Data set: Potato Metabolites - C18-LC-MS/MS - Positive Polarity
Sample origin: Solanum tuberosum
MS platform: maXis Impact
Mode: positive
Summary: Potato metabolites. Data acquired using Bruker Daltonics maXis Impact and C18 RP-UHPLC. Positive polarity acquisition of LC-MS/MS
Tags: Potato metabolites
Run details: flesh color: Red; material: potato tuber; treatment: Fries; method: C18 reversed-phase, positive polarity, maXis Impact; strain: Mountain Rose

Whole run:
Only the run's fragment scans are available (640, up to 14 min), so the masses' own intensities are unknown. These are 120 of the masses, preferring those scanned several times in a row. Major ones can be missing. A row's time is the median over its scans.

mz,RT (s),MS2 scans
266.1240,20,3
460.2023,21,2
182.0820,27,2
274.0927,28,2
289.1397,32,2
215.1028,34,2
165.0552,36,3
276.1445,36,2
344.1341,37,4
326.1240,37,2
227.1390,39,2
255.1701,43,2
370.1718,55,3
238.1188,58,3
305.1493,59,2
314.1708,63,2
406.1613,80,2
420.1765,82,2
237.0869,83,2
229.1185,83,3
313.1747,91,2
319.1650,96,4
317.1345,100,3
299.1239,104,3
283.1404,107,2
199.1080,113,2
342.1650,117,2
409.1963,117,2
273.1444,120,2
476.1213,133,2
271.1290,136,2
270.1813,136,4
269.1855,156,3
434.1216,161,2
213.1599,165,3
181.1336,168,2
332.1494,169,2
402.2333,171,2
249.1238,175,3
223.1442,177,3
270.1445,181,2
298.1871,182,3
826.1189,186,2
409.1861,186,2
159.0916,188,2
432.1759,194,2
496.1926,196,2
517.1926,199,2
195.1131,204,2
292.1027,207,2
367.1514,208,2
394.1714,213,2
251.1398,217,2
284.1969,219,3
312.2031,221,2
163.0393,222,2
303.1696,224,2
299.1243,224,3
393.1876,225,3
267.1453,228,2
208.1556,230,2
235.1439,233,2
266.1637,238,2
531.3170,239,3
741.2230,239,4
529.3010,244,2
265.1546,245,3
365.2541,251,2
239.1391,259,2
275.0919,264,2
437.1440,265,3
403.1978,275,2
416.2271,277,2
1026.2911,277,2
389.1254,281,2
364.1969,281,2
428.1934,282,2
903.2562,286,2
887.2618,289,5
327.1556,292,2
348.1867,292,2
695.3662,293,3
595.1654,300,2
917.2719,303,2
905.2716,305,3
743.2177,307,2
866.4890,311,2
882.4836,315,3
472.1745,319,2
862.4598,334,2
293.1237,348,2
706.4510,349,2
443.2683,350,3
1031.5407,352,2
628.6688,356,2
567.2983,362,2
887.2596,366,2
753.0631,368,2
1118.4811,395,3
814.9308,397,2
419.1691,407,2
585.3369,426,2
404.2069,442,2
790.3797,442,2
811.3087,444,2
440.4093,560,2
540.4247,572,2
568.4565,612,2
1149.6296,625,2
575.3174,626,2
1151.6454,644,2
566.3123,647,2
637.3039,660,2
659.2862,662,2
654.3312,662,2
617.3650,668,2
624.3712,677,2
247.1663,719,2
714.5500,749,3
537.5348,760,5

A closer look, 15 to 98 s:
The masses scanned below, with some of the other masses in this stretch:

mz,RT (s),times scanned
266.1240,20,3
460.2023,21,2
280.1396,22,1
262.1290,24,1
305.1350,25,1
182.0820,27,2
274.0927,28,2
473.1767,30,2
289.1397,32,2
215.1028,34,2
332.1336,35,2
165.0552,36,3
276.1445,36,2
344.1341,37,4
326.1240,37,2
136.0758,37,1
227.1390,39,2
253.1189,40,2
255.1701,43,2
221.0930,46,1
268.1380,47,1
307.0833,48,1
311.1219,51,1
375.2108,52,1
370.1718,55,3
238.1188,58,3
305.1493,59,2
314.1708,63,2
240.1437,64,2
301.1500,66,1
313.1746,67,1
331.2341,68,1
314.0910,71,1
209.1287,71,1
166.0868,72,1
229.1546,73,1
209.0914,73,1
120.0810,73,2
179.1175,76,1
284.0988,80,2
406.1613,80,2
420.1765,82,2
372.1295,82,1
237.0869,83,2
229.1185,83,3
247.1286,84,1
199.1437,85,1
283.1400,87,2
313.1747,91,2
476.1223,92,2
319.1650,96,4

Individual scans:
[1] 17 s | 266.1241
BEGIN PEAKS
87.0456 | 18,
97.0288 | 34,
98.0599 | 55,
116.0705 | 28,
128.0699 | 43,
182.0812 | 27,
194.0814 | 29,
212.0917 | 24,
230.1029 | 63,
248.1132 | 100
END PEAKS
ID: C10H20NO7+; most likely C10H19NO7 as [M+H]+. No structure assigned. Estimated probability 0.95. Likely class: Carboxylic acids and derivatives.
Annotated peaks:
97.0288 C5H5O2+
98.0599 C5H8NO+
116.0705 C5H10NO2+
128.0699 C6H10NO2+
182.0812 C9H12NO3+
194.0814 C10H12NO3+
212.0917 C10H14NO4+ (3 H2O lost)
230.1029 C10H16NO5+ (2 H2O lost)
248.1132 C10H18NO6+ (H2O lost)
Structure candidates for C10H19NO7 [M+H]+, most likely first:
1-[(3-carboxypropyl)amino]-1-deoxy-fructofuranose, O=C(O)CCCNCC1(O)OC(CO)C(O)C1O 0.30
O=C(O)CCCNCC1(O)OCC(O)C(O)C1O 0.09
O=C(O)CCCNC1C(O)OC(CO)C(O)C1O 0.06
O=C(O)CCCNCC(=O)C(O)C(O)C(O)CO 0.04
O=C(O)CCCNCC1OC(O)(CO)C(O)C1O 0.03
not listed 0.48

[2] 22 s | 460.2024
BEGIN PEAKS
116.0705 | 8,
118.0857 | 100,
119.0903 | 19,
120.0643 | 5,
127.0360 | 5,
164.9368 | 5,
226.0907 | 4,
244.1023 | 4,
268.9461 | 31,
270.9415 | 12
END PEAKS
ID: Ion formula probably C17H34NO13+. This scan alone may not settle the call. Estimated probability 0.80.
Annotated peaks:
116.0705 C5H10NO2+
118.0857 C5H12NO2+
120.0643 C4H10NO3+
226.0907 C7H16NO7+
244.1023 C7H18NO8+

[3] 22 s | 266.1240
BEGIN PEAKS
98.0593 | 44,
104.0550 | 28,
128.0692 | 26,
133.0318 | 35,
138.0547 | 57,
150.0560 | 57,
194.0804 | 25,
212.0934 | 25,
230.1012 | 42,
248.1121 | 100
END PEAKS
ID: Ion formula probably C10H20NO7+. Estimated probability 0.53.
Annotated peaks:
98.0593 C5H8NO+
138.0547 C7H8NO2+
150.0560 C8H8NO2+
194.0804 C10H12NO3+
230.1012 C10H16NO5+ (2 H2O lost)
248.1121 C10H18NO6+ (H2O lost)
Structure candidates for C10H19NO7 [M+H]+, most likely first:
1-[(3-carboxypropyl)amino]-1-deoxy-fructofuranose, O=C(O)CCCNCC1(O)OC(CO)C(O)C1O 0.10
not listed 0.90

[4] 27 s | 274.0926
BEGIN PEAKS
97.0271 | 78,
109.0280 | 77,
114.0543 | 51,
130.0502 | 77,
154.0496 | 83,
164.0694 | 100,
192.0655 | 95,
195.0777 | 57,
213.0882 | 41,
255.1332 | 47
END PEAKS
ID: The ion is C11H16NO7+. Estimated probability 0.99.
Annotated peaks:
97.0271 C5H5O2+
109.0280 C6H5O2+
114.0543 C5H8NO2+
130.0502 C5H8NO3+
154.0496 C7H8NO3+
164.0694 C9H10NO2+
192.0655 C10H10NO3+
Structure candidates for C11H17NO8 [M+H-H2O]+, most likely first:
O=C(O)C1CCC(=O)N1CC1(O)OCC(O)C(O)C1O 0.08
N-Fructosyl pyroglutamate, O=C(O)C1CCC(=O)N1CC1(O)OC(CO)C(O)C1O 0.07
not listed 0.85

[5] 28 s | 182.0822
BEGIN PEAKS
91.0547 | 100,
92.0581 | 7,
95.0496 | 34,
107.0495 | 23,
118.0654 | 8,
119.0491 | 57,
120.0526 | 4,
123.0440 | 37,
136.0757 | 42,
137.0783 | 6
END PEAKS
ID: Putatively Tyrosine (C9H11NO3, [M+H]+): NC(Cc1ccc(O)cc1)C(=O)O. Class: Organic acids and derivatives > Carboxylic acids and derivatives.
Annotated peaks:
91.0547 C7H7+ benzyl/tropylium
95.0496 C6H7O+ (piece *c1ccc(O)cc1)
107.0495 C7H7O+ hydroxybenzyl
119.0491 C8H7O+ (CH5NO2 lost)
123.0440 C7H7O2+ (C2H5NO lost)
136.0757 C8H10NO+ tyrosine immonium

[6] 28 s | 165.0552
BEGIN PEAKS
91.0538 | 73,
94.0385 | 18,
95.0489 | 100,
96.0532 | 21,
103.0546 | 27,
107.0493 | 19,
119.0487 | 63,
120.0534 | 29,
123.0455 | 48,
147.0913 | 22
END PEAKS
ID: The ion is C9H9O3+. This scan alone may not settle the call. Estimated probability 0.96.
Annotated peaks:
91.0538 C7H7+ (C2H2O3 lost)
95.0489 C6H7O+ (C3H2O2 lost)
103.0546 C8H7+ (CH2O3 lost)
107.0493 C7H7O+ (C2H2O2 lost)
119.0487 C8H7O+ (CH2O2 lost)

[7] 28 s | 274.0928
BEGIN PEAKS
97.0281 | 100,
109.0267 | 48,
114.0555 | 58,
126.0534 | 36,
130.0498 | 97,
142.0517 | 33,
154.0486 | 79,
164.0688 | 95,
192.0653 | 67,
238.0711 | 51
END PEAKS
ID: C11H16NO7+; most likely C11H15NO7 as [M+H]+. No structure assigned. Estimated probability 0.72. Likely class: Carboxylic acids and derivatives.
Annotated peaks:
97.0281 C5H5O2+
114.0555 C5H8NO2+
130.0498 C5H8NO3+
154.0486 C7H8NO3+
192.0653 C10H10NO3+
238.0711 C11H12NO5+ (2 H2O lost)
Structure candidates for C11H17NO8 [M+H-H2O]+, most likely first:
O=C(O)C1CCC(=O)N1CC1(O)OCC(O)C(O)C1O 0.08
N-Fructosyl pyroglutamate, O=C(O)C1CCC(=O)N1CC1(O)OC(CO)C(O)C1O 0.07
not listed 0.85

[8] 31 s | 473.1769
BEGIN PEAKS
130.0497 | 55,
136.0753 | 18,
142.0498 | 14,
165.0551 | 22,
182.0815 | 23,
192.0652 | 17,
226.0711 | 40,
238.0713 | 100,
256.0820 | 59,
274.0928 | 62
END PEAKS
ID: Ion formula probably C20H29N2O11+. Estimated probability 0.78. Likely class: Carboxylic acids and derivatives.
Annotated peaks:
130.0497 C5H8NO3+
136.0753 C8H10NO+
142.0498 C6H8NO3+
165.0551 C9H9O3+
182.0815 C9H12NO3+
192.0652 C10H10NO3+
226.0711 C10H12NO5+
238.0713 C11H12NO5+
256.0820 C11H14NO6+
274.0928 C11H16NO7+

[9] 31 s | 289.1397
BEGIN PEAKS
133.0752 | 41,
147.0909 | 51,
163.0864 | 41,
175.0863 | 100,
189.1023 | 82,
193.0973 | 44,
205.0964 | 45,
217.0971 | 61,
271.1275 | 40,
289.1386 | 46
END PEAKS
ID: C12H21N2O6+; most likely C12H20N2O6 as [M+H]+. No structure assigned. Estimated probability 1.00. Likely class: Diazines.
Annotated peaks:
133.0752 C8H9N2+
147.0909 C9H11N2+
163.0864 C9H11N2O+
175.0863 C10H11N2O+
189.1023 C11H13N2O+
193.0973 C10H13N2O2+
205.0964 C11H13N2O2+
217.0971 C12H13N2O2+
271.1275 C12H19N2O5+ (H2O lost)
289.1386 precursor
Structure candidates for C12H20N2O6 [M+H]+, most likely first:
4-[6-(2,3,4-trihydroxybutyl)pyrazin-2-yl]butane-1,2,3-triol, OCC(O)C(O)Cc1cncc(CC(O)C(O)CO)n1 0.09
4-[5-(2,3,4-trihydroxybutyl)pyrazin-2-yl]butane-1,2,3-triol, OCC(O)C(O)Cc1cnc(CC(O)C(O)CO)cn1 (in silico) 0.06
not listed 0.85

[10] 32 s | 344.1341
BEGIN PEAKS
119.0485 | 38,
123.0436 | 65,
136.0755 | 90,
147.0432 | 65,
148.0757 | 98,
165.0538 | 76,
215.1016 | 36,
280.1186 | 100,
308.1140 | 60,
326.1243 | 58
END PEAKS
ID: [M+H]+ of C15H21NO8; probably N-Fructosyl tyrosine, O=C(O)C(Cc1ccc(O)cc1)NCC1(O)OC(CO)C(O)C1O or a near isomer. Estimated probability 0.78. Likely class: Carboxylic acids and derivatives.
Annotated peaks:
119.0485 C8H7O+
123.0436 C7H7O2+
136.0755 C8H10NO+
147.0432 C9H7O2+
148.0757 C9H10NO+
165.0538 C9H9O3+
280.1186 C14H18NO5+ (CH2O2 + H2O lost)
308.1140 C15H18NO6+ (2 H2O lost)
326.1243 C15H20NO7+ (H2O lost)
Structure candidates for C15H21NO8 [M+H]+, most likely first:
N-(1-deoxy-fructopyranos-1-yl)-tyrosine betaine, O=C(O)C(Cc1ccc(O)cc1)NCC1(O)OCC(O)C(O)C1O 0.16
N-Fructosyl tyrosine, O=C(O)C(Cc1ccc(O)cc1)NCC1(O)OC(CO)C(O)C1O 0.16
O=C(O)C(Cc1ccc(O)cc1)NCC(=O)C(O)C(O)C(O)CO 0.04
not listed 0.64

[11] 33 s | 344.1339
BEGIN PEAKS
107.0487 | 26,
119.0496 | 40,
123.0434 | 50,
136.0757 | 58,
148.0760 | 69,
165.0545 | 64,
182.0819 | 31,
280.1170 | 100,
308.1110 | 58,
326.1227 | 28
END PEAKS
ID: The ion is C15H22NO8+. Estimated probability 1.00. Likely class: Carboxylic acids and derivatives.
Annotated peaks:
107.0487 C7H7O+
119.0496 C8H7O+
123.0434 C7H7O2+
136.0757 C8H10NO+
148.0760 C9H10NO+
165.0545 C9H9O3+
182.0819 C9H12NO3+
280.1170 C14H18NO5+ (CH2O2 + H2O lost)
308.1110 C15H18NO6+ (2 H2O lost)
326.1227 C15H20NO7+ (H2O lost)

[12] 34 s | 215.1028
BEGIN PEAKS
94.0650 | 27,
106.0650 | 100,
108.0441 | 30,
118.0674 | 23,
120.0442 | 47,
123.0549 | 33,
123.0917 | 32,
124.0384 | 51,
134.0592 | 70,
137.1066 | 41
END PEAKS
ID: C9H15N2O4+; most likely C9H14N2O4 as [M+H]+. No structure assigned. Estimated probability 0.96.
Annotated peaks:
94.0650 C6H8N+
106.0650 C7H8N+
108.0441 C6H6NO+
120.0442 C7H6NO+
123.0549 C6H7N2O+ (C3H8O3 lost)
123.0917 C7H11N2+ (C2H4O4 lost)
124.0384 C6H6NO2+ (C3H9NO2 lost)
134.0592 C8H8NO+
137.1066 C8H13N2+ (CH2O4 lost)

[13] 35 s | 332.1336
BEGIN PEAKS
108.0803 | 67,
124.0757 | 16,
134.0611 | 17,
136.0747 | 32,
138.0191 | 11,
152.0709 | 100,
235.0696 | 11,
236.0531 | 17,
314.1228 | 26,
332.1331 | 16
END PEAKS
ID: C14H22NO8+; most likely C14H21NO8 as [M+H]+. No structure assigned. Estimated probability 0.98.
Annotated peaks:
108.0803 C7H10N+
124.0757 C7H10NO+
134.0611 C8H8NO+
136.0747 C8H10NO+
138.0191 C6H4NO3+
152.0709 C8H10NO2+
314.1228 C14H20NO7+ (H2O lost)
332.1331 precursor
Structure candidates for C14H21NO8 [M+H]+, most likely first:
Cc1ncc(COCC2OC(O)C(O)C(O)C2O)c(CO)c1O 0.07
Pyridoxine + O-Hex, Cc1ncc(COC2OC(CO)C(O)C(O)C2O)c(CO)c1O 0.04
not listed 0.89

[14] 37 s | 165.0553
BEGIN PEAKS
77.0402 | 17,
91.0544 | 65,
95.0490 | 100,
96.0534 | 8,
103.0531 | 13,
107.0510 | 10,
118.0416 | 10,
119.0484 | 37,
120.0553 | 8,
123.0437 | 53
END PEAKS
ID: The ion is C9H9O3+. Estimated probability 1.00.
Annotated peaks:
91.0544 C7H7+ (C2H2O3 lost)
95.0490 C6H7O+ (C3H2O2 lost)
103.0531 C8H7+ (CH2O3 lost)
118.0416 C8H6O+•
119.0484 C8H7O+ (CH2O2 lost)
123.0437 C7H7O2+ (C2H2O lost)

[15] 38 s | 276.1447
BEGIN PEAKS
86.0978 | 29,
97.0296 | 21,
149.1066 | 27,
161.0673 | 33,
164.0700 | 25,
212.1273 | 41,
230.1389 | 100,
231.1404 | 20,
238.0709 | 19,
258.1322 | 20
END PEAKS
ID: Ion formula probably C12H22NO6+. This scan alone may not settle the call. Estimated probability 0.76.
Annotated peaks:
97.0296 C5H5O2+
164.0700 C9H10NO2+
212.1273 C11H18NO3+ (CH2O2 + H2O lost)
230.1389 C11H20NO4+ (CH2O2 lost)
258.1322 C12H20NO5+ (H2O lost)
Structure candidates for C12H23NO7 [M+H-H2O]+, most likely first:
CC(C)CC(NC(C=O)C(O)C(O)C(O)CO)C(=O)O 0.18
CCC(C)C(NC(C=O)C(O)C(O)C(O)CO)C(=O)O (in silico) 0.03
not listed 0.79

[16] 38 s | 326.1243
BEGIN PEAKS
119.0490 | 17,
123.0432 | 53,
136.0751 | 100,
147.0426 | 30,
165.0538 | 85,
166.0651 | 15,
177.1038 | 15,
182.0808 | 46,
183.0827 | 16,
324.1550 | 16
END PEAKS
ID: Elutes with scan 10, and together they fit one molecule, C15H21NO8, as [M+H]+ there and [M+H-H2O]+ here. The ion is then C15H20NO7+.
Annotated peaks:
119.0490 C8H7O+
123.0432 C7H7O2+
136.0751 C8H10NO+
165.0538 C9H9O3+
166.0651 C12H8N+
182.0808 C9H12NO3+

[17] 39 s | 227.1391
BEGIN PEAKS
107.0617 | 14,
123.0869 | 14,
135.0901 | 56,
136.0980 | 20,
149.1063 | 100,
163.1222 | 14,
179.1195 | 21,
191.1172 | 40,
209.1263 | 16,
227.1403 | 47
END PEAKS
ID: C11H19N2O3+; most likely C11H18N2O3 as [M+H]+. No structure assigned. Estimated probability 0.78.
Annotated peaks:
149.1063 C9H13N2+ (C2H6O3 lost)
163.1222 C10H15N2+ (CH2O2 + H2O lost)
191.1172 C11H15N2O+ (2 H2O lost)
227.1403 precursor

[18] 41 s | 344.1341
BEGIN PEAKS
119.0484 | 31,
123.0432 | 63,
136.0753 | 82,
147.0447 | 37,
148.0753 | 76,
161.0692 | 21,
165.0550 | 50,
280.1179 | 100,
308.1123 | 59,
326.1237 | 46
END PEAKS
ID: [M+H]+ of C15H21NO8; probably N-Fructosyl tyrosine, O=C(O)C(Cc1ccc(O)cc1)NCC1(O)OC(CO)C(O)C1O or a near isomer. Estimated probability 0.80. Likely class: Carboxylic acids and derivatives.
Annotated peaks:
119.0484 C8H7O+
123.0432 C7H7O2+
136.0753 C8H10NO+
147.0447 C9H7O2+
148.0753 C9H10NO+
165.0550 C9H9O3+
280.1179 C14H18NO5+ (CH2O2 + H2O lost)
308.1123 C15H18NO6+ (2 H2O lost)
326.1237 C15H20NO7+ (H2O lost)
Structure candidates for C15H21NO8 [M+H]+, most likely first:
N-(1-deoxy-fructopyranos-1-yl)-tyrosine betaine, O=C(O)C(Cc1ccc(O)cc1)NCC1(O)OCC(O)C(O)C1O 0.16
N-Fructosyl tyrosine, O=C(O)C(Cc1ccc(O)cc1)NCC1(O)OC(CO)C(O)C1O 0.16
O=C(O)C(Cc1ccc(O)cc1)NCC(=O)C(O)C(O)C(O)CO 0.04
not listed 0.64

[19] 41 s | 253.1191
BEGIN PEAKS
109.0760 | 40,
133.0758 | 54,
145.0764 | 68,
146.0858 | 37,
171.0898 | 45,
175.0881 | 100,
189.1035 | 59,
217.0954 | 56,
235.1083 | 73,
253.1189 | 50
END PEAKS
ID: C12H17N2O4+; most likely C12H16N2O4 as [M+H]+. No structure assigned. Estimated probability 0.81.
Annotated peaks:
109.0760 C6H9N2+
133.0758 C8H9N2+
145.0764 C9H9N2+
189.1035 C11H13N2O+ (CH2O2 + H2O lost)
217.0954 C12H13N2O2+ (2 H2O lost)
235.1083 C12H15N2O3+ (H2O lost)
253.1189 precursor
Structure candidates for C12H16N2O4 [M+H]+, most likely first:
1-(6-methyl-1H-benzimidazol-2-yl)butane-1,2,3,4-tetrol, Cc1ccc2nc(C(O)C(O)C(O)CO)[nH]c2c1 0.07
OCC1Cc2nc3c(nc2CO1)C(CO)OCC3 0.04
not listed 0.89

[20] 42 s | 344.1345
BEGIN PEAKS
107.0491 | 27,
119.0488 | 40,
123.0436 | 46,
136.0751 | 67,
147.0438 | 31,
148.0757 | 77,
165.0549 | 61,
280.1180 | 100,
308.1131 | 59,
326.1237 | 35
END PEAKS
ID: [M+H]+ of C15H21NO8; probably N-Fructosyl tyrosine, O=C(O)C(Cc1ccc(O)cc1)NCC1(O)OC(CO)C(O)C1O or a near isomer. Estimated probability 0.81. Likely class: Carboxylic acids and derivatives.
Annotated peaks:
107.0491 C7H7O+
119.0488 C8H7O+
123.0436 C7H7O2+
136.0751 C8H10NO+
147.0438 C9H7O2+
148.0757 C9H10NO+
165.0549 C9H9O3+
280.1180 C14H18NO5+ (CH2O2 + H2O lost)
308.1131 C15H18NO6+ (2 H2O lost)
326.1237 C15H20NO7+ (H2O lost)
Structure candidates for C15H21NO8 [M+H]+, most likely first:
N-(1-deoxy-fructopyranos-1-yl)-tyrosine betaine, O=C(O)C(Cc1ccc(O)cc1)NCC1(O)OCC(O)C(O)C1O 0.16
N-Fructosyl tyrosine, O=C(O)C(Cc1ccc(O)cc1)NCC1(O)OC(CO)C(O)C1O 0.16
O=C(O)C(Cc1ccc(O)cc1)NCC(=O)C(O)C(O)C(O)CO 0.04
not listed 0.64

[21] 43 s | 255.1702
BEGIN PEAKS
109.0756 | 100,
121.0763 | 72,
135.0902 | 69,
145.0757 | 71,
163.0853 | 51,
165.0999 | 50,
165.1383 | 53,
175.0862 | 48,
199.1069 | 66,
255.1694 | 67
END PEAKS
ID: Neutral losses: C4H8 to 199.1069. Low-mass fragments fit 165.1383 C10H17N2+, 109.0756 C6H9N2+. Ranked ion formulas (unconfirmed): C13H23N2O3+ 0.13. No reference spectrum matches.

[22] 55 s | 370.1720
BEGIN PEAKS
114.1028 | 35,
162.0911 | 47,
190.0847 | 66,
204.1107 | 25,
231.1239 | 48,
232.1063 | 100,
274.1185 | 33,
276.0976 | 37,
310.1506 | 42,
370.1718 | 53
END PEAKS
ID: Neutral losses: C2H4O2 to 310.1506. No confident formula. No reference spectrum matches.

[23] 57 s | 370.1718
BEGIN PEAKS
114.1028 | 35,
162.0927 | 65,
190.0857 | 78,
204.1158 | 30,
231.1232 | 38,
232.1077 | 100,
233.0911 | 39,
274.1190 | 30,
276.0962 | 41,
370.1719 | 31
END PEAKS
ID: No confident formula. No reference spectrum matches.

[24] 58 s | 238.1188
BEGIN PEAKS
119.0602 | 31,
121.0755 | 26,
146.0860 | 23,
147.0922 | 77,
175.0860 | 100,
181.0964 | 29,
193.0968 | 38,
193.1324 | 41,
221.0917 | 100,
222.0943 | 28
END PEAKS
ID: Ion formula probably C11H16N3O3+. This scan alone may not settle the call. Estimated probability 0.77.
Annotated peaks:
119.0602 C7H7N2+
121.0755 C7H9N2+
147.0922 C9H11N2+ (C2H5NO3 lost)
175.0860 C10H11N2O+ (CH5NO2 lost)
181.0964 C9H13N2O2+ (C2H3NO lost)
193.0968 C10H13N2O2+ (CH3NO lost)
221.0917 C11H13N2O3+ (NH3 lost)

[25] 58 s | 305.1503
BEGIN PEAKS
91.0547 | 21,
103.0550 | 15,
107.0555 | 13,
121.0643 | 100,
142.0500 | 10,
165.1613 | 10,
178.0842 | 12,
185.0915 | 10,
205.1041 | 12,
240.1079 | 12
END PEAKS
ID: Ion formula probably C16H21N2O4+. Estimated probability 0.64.
Annotated peaks:
91.0547 C7H7+
103.0550 C8H7+
121.0643 C8H9O+
142.0500 C6H8NO3+
185.0915 C8H13N2O3+

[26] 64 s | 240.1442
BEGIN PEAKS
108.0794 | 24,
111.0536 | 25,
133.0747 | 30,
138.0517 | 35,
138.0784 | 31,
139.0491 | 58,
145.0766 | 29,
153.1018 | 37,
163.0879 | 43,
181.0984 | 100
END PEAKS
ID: No confident formula. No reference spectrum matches.

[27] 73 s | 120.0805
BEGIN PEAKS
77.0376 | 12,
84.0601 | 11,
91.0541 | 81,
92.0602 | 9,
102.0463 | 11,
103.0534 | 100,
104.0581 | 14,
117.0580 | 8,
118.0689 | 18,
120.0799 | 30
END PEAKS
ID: The ion is C8H10N+. Estimated probability 1.00.
Annotated peaks:
77.0376 C6H5+ (C2H5N lost)
91.0541 C7H7+ (CH3N lost)
102.0463 C8H6+•
103.0534 C8H7+ (NH3 lost)
120.0799 precursor

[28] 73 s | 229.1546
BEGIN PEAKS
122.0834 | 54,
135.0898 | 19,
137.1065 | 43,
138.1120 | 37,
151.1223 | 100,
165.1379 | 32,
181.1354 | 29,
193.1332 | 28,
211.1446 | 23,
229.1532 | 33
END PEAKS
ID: C11H21N2O3+; most likely C11H20N2O3 as [M+H]+. No structure assigned. Estimated probability 0.96.
Annotated peaks:
122.0834 C7H10N2+•
137.1065 C8H13N2+ (C3H8O3 lost)
151.1223 C9H15N2+ (C2H6O3 lost)
165.1379 C10H17N2+ (CH2O2 + H2O lost)
193.1332 C11H17N2O+ (2 H2O lost)
211.1446 C11H19N2O2+ (H2O lost)
229.1532 precursor

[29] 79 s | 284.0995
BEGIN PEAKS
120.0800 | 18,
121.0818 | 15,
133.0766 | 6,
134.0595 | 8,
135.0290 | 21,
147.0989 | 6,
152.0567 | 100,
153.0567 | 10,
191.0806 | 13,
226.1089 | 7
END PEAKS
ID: [M+H]+ of C10H13N5O5; probably Guanosine, Nc1nc2c(ncn2C2OC(CO)C(O)C2O)c(=O)[nH]1 or a near isomer. Estimated probability 0.81.
Annotated peaks:
120.0800 C8H10N+
133.0766 C8H9N2+
134.0595 C8H8NO+
152.0567 C5H6N5O+
191.0806 C8H9N5O+•
Structure candidates for C10H13N5O5 [M+H]+, most likely first:
Guanosine, Nc1nc2c(ncn2C2OC(CO)C(O)C2O)c(=O)[nH]1 0.17
Crotonoside, Nc1nc(O)nc2c1ncn2C1OC(CO)C(O)C1O 0.07
not listed 0.76

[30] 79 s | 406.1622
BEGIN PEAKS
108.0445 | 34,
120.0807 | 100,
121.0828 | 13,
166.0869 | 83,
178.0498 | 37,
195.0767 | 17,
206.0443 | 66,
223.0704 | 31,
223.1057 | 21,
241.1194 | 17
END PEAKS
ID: C19H24N3O7+; most likely C19H23N3O7 as [M+H]+. No structure assigned. Estimated probability 0.82.
Annotated peaks:
108.0445 C6H6NO+
120.0807 C8H10N+
166.0869 C9H12NO2+
178.0498 C9H8NO3+
195.0767 C9H11N2O3+
206.0443 C10H8NO4+
223.0704 C10H11N2O4+
241.1194 C11H17N2O4+

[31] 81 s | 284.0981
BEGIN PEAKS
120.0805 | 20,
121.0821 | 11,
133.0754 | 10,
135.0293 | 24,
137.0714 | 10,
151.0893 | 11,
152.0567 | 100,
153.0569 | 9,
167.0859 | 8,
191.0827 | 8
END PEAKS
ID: C10H14N5O5+; most likely C10H13N5O5 as [M+H]+. No structure assigned. Estimated probability 1.00.
Annotated peaks:
120.0805 C8H10N+
133.0754 C8H9N2+
137.0714 C7H9N2O+
152.0567 C5H6N5O+
Structure candidates for C10H13N5O5 [M+H]+, most likely first:
Guanosine, Nc1nc2c(ncn2C2OC(CO)C(O)C2O)c(=O)[nH]1 0.17
Crotonoside, Nc1nc(O)nc2c1ncn2C1OC(CO)C(O)C1O 0.07
5-[(2-amino-7H-purin-6-yl)oxymethyl]oxolane-2,3,4-triol, Nc1nc(OCC2OC(O)C(O)C2O)c2[nH]cnc2n1 0.04
Nc1nc2c(ncn2CC2OC(O)C(O)C2O)c(=O)[nH]1 0.04
not listed 0.68

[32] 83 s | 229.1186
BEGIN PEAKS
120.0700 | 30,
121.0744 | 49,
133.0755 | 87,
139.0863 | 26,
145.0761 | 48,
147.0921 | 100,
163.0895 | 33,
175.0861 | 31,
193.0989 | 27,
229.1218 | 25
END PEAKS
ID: C10H17N2O4+; most likely C10H16N2O4 as [M+H]+. No structure assigned. Estimated probability 0.97. Likely class: Diazines.
Annotated peaks:
133.0755 C8H9N2+
139.0863 C7H11N2O+ (C3H6O3 lost)
145.0761 C9H9N2+
147.0921 C9H11N2+
175.0861 C10H11N2O+ (3 H2O lost)

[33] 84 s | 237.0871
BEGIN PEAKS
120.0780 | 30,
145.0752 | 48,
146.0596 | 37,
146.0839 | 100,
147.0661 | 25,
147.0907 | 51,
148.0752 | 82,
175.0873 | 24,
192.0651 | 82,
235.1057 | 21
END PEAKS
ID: C11H13N2O4+; most likely C11H12N2O4 as [M+H]+. No structure assigned. Estimated probability 0.80.
Annotated peaks:
145.0752 C9H9N2+ (C2H4O4 lost)
146.0596 C9H8NO+ (C2H5NO3 lost)
146.0839 C9H10N2+•
147.0907 C9H11N2+ (C2H2O4 lost)
148.0752 C9H10NO+ (C2H3NO3 lost)
175.0873 C10H11N2O+ (CH2O3 lost)
192.0651 C10H10NO3+ (CH3NO lost)

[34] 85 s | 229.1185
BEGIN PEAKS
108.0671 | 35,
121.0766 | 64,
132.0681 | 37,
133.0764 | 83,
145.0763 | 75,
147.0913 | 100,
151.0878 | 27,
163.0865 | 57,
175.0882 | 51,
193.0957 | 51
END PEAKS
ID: C10H17N2O4+; most likely C10H16N2O4 as [M+H]+. No structure assigned. Estimated probability 0.96. Likely class: Diazines.
Annotated peaks:
108.0671 C6H8N2+•
121.0766 C7H9N2+
132.0681 C8H8N2+•
133.0764 C8H9N2+
145.0763 C9H9N2+
147.0913 C9H11N2+
163.0865 C9H11N2O+
193.0957 C10H13N2O2+ (2 H2O lost)

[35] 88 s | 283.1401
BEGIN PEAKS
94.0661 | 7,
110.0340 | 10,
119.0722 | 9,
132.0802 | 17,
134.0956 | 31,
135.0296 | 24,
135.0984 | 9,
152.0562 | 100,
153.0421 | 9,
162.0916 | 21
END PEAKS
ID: C12H19N4O4+; most likely C12H18N4O4 as [M+H]+. No structure assigned. This scan alone may not settle the call. Estimated probability 0.80.
Annotated peaks:
94.0661 C6H8N+
110.0340 C4H4N3O+
132.0802 C9H10N+
134.0956 C9H12N+
135.0296 C5H3N4O+
162.0916 C10H12NO+

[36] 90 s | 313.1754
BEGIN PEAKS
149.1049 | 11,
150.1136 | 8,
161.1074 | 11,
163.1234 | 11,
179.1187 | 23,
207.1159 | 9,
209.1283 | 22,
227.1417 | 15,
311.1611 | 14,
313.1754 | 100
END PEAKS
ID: No confident formula. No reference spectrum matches.

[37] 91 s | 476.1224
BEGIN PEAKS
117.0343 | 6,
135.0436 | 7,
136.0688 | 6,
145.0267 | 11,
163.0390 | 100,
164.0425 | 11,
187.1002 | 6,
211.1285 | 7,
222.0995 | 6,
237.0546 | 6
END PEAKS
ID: Ion formula probably C19H26NO11S+. Estimated probability 0.54.
Annotated peaks:
117.0343 C8H5O+
135.0436 C8H7O2+
163.0390 C9H7O3+
237.0546 C15H9O3+

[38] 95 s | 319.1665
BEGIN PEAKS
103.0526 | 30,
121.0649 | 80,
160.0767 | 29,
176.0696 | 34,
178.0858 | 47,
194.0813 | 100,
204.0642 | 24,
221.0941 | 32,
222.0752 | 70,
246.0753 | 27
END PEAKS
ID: C17H23N2O4+; most likely C17H22N2O4 as [M+H]+. No structure assigned. This scan alone may not settle the call. Estimated probability 0.70.
Annotated peaks:
121.0649 C8H9O+
160.0767 C10H10NO+
176.0696 C10H10NO2+
178.0858 C10H12NO2+
194.0813 C10H12NO3+
204.0642 C11H10NO3+
222.0752 C11H12NO4+ (C6H11N lost)
246.0753 C13H12NO4+ (C4H11N lost)

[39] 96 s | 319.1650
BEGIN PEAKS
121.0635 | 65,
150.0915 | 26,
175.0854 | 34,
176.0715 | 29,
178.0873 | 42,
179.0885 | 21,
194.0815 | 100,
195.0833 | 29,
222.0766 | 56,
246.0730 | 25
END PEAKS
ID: C17H23N2O4+; most likely C17H22N2O4 as [M+H]+. No structure assigned. Estimated probability 0.74.
Annotated peaks:
121.0635 C8H9O+
150.0915 C9H12NO+
175.0854 C10H11N2O+
176.0715 C10H10NO2+
178.0873 C10H12NO2+
194.0815 C10H12NO3+
222.0766 C11H12NO4+ (C6H11N lost)

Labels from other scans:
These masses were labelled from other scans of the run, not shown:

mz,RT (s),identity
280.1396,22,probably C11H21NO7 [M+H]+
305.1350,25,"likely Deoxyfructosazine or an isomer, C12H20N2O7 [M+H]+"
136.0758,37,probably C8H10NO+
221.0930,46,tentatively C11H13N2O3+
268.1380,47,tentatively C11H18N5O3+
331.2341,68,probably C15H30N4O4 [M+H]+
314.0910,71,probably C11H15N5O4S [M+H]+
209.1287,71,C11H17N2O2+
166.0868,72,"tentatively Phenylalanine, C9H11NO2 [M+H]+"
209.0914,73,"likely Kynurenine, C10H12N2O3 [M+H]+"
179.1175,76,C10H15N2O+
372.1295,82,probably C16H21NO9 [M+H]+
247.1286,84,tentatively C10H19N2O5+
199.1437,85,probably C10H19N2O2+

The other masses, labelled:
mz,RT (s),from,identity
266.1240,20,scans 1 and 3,probably C10H19NO7 [M+H]+
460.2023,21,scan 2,tentatively C17H34NO13+
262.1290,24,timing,probably [M+H-H2O]+ of the molecule that gives 280.1396 (C11H21NO7)
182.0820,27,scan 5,"putatively Tyrosine, C9H11NO3 [M+H]+"
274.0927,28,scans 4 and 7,probably C11H15NO7 [M+H]+
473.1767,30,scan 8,tentatively C20H29N2O11+
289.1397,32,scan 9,probably C12H20N2O6 [M+H]+
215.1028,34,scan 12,probably C9H14N2O4 [M+H]+
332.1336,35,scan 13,probably C14H21NO8 [M+H]+
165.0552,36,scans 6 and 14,probably C9H9O3+
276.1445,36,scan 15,tentatively C12H22NO6+
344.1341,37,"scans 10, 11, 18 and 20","likely N-Fructosyl tyrosine or an isomer, C15H21NO8 [M+H]+"
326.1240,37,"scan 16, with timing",probably [M+H-H2O]+ of the molecule that gives 344.1341 (likely N-Fructosyl tyrosine or an isomer)
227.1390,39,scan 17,probably C11H18N2O3 [M+H]+
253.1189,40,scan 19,probably C12H16N2O4 [M+H]+
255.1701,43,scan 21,unassigned
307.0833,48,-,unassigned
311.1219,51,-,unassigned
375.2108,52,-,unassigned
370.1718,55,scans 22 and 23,unassigned
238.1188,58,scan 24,tentatively C11H16N3O3+
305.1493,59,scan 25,tentatively C16H21N2O4+
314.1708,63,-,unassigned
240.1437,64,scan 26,unassigned
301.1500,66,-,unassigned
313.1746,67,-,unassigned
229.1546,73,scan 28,probably C11H20N2O3 [M+H]+
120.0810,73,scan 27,C8H10N+
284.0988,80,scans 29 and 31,"likely Guanosine or an isomer, C10H13N5O5 [M+H]+"
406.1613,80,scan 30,probably C19H23N3O7 [M+H]+
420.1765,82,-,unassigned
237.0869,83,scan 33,probably C11H12N2O4 [M+H]+
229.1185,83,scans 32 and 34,probably C10H16N2O4 [M+H]+
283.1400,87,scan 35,probably C12H18N4O4 [M+H]+
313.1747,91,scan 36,unassigned
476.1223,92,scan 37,tentatively C19H26NO11S+
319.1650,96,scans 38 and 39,probably C17H22N2O4 [M+H]+

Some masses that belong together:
- At 22 s, 2 masses probably come from one molecule, C11H21NO7: 280.1396 [M+H]+ and 262.1290 [M+H-H2O]+.
- At 37 s, 2 masses probably come from one molecule, likely N-Fructosyl tyrosine or an isomer (C15H21NO8): 344.1341 [M+H]+ and 326.1240 [M+H-H2O]+.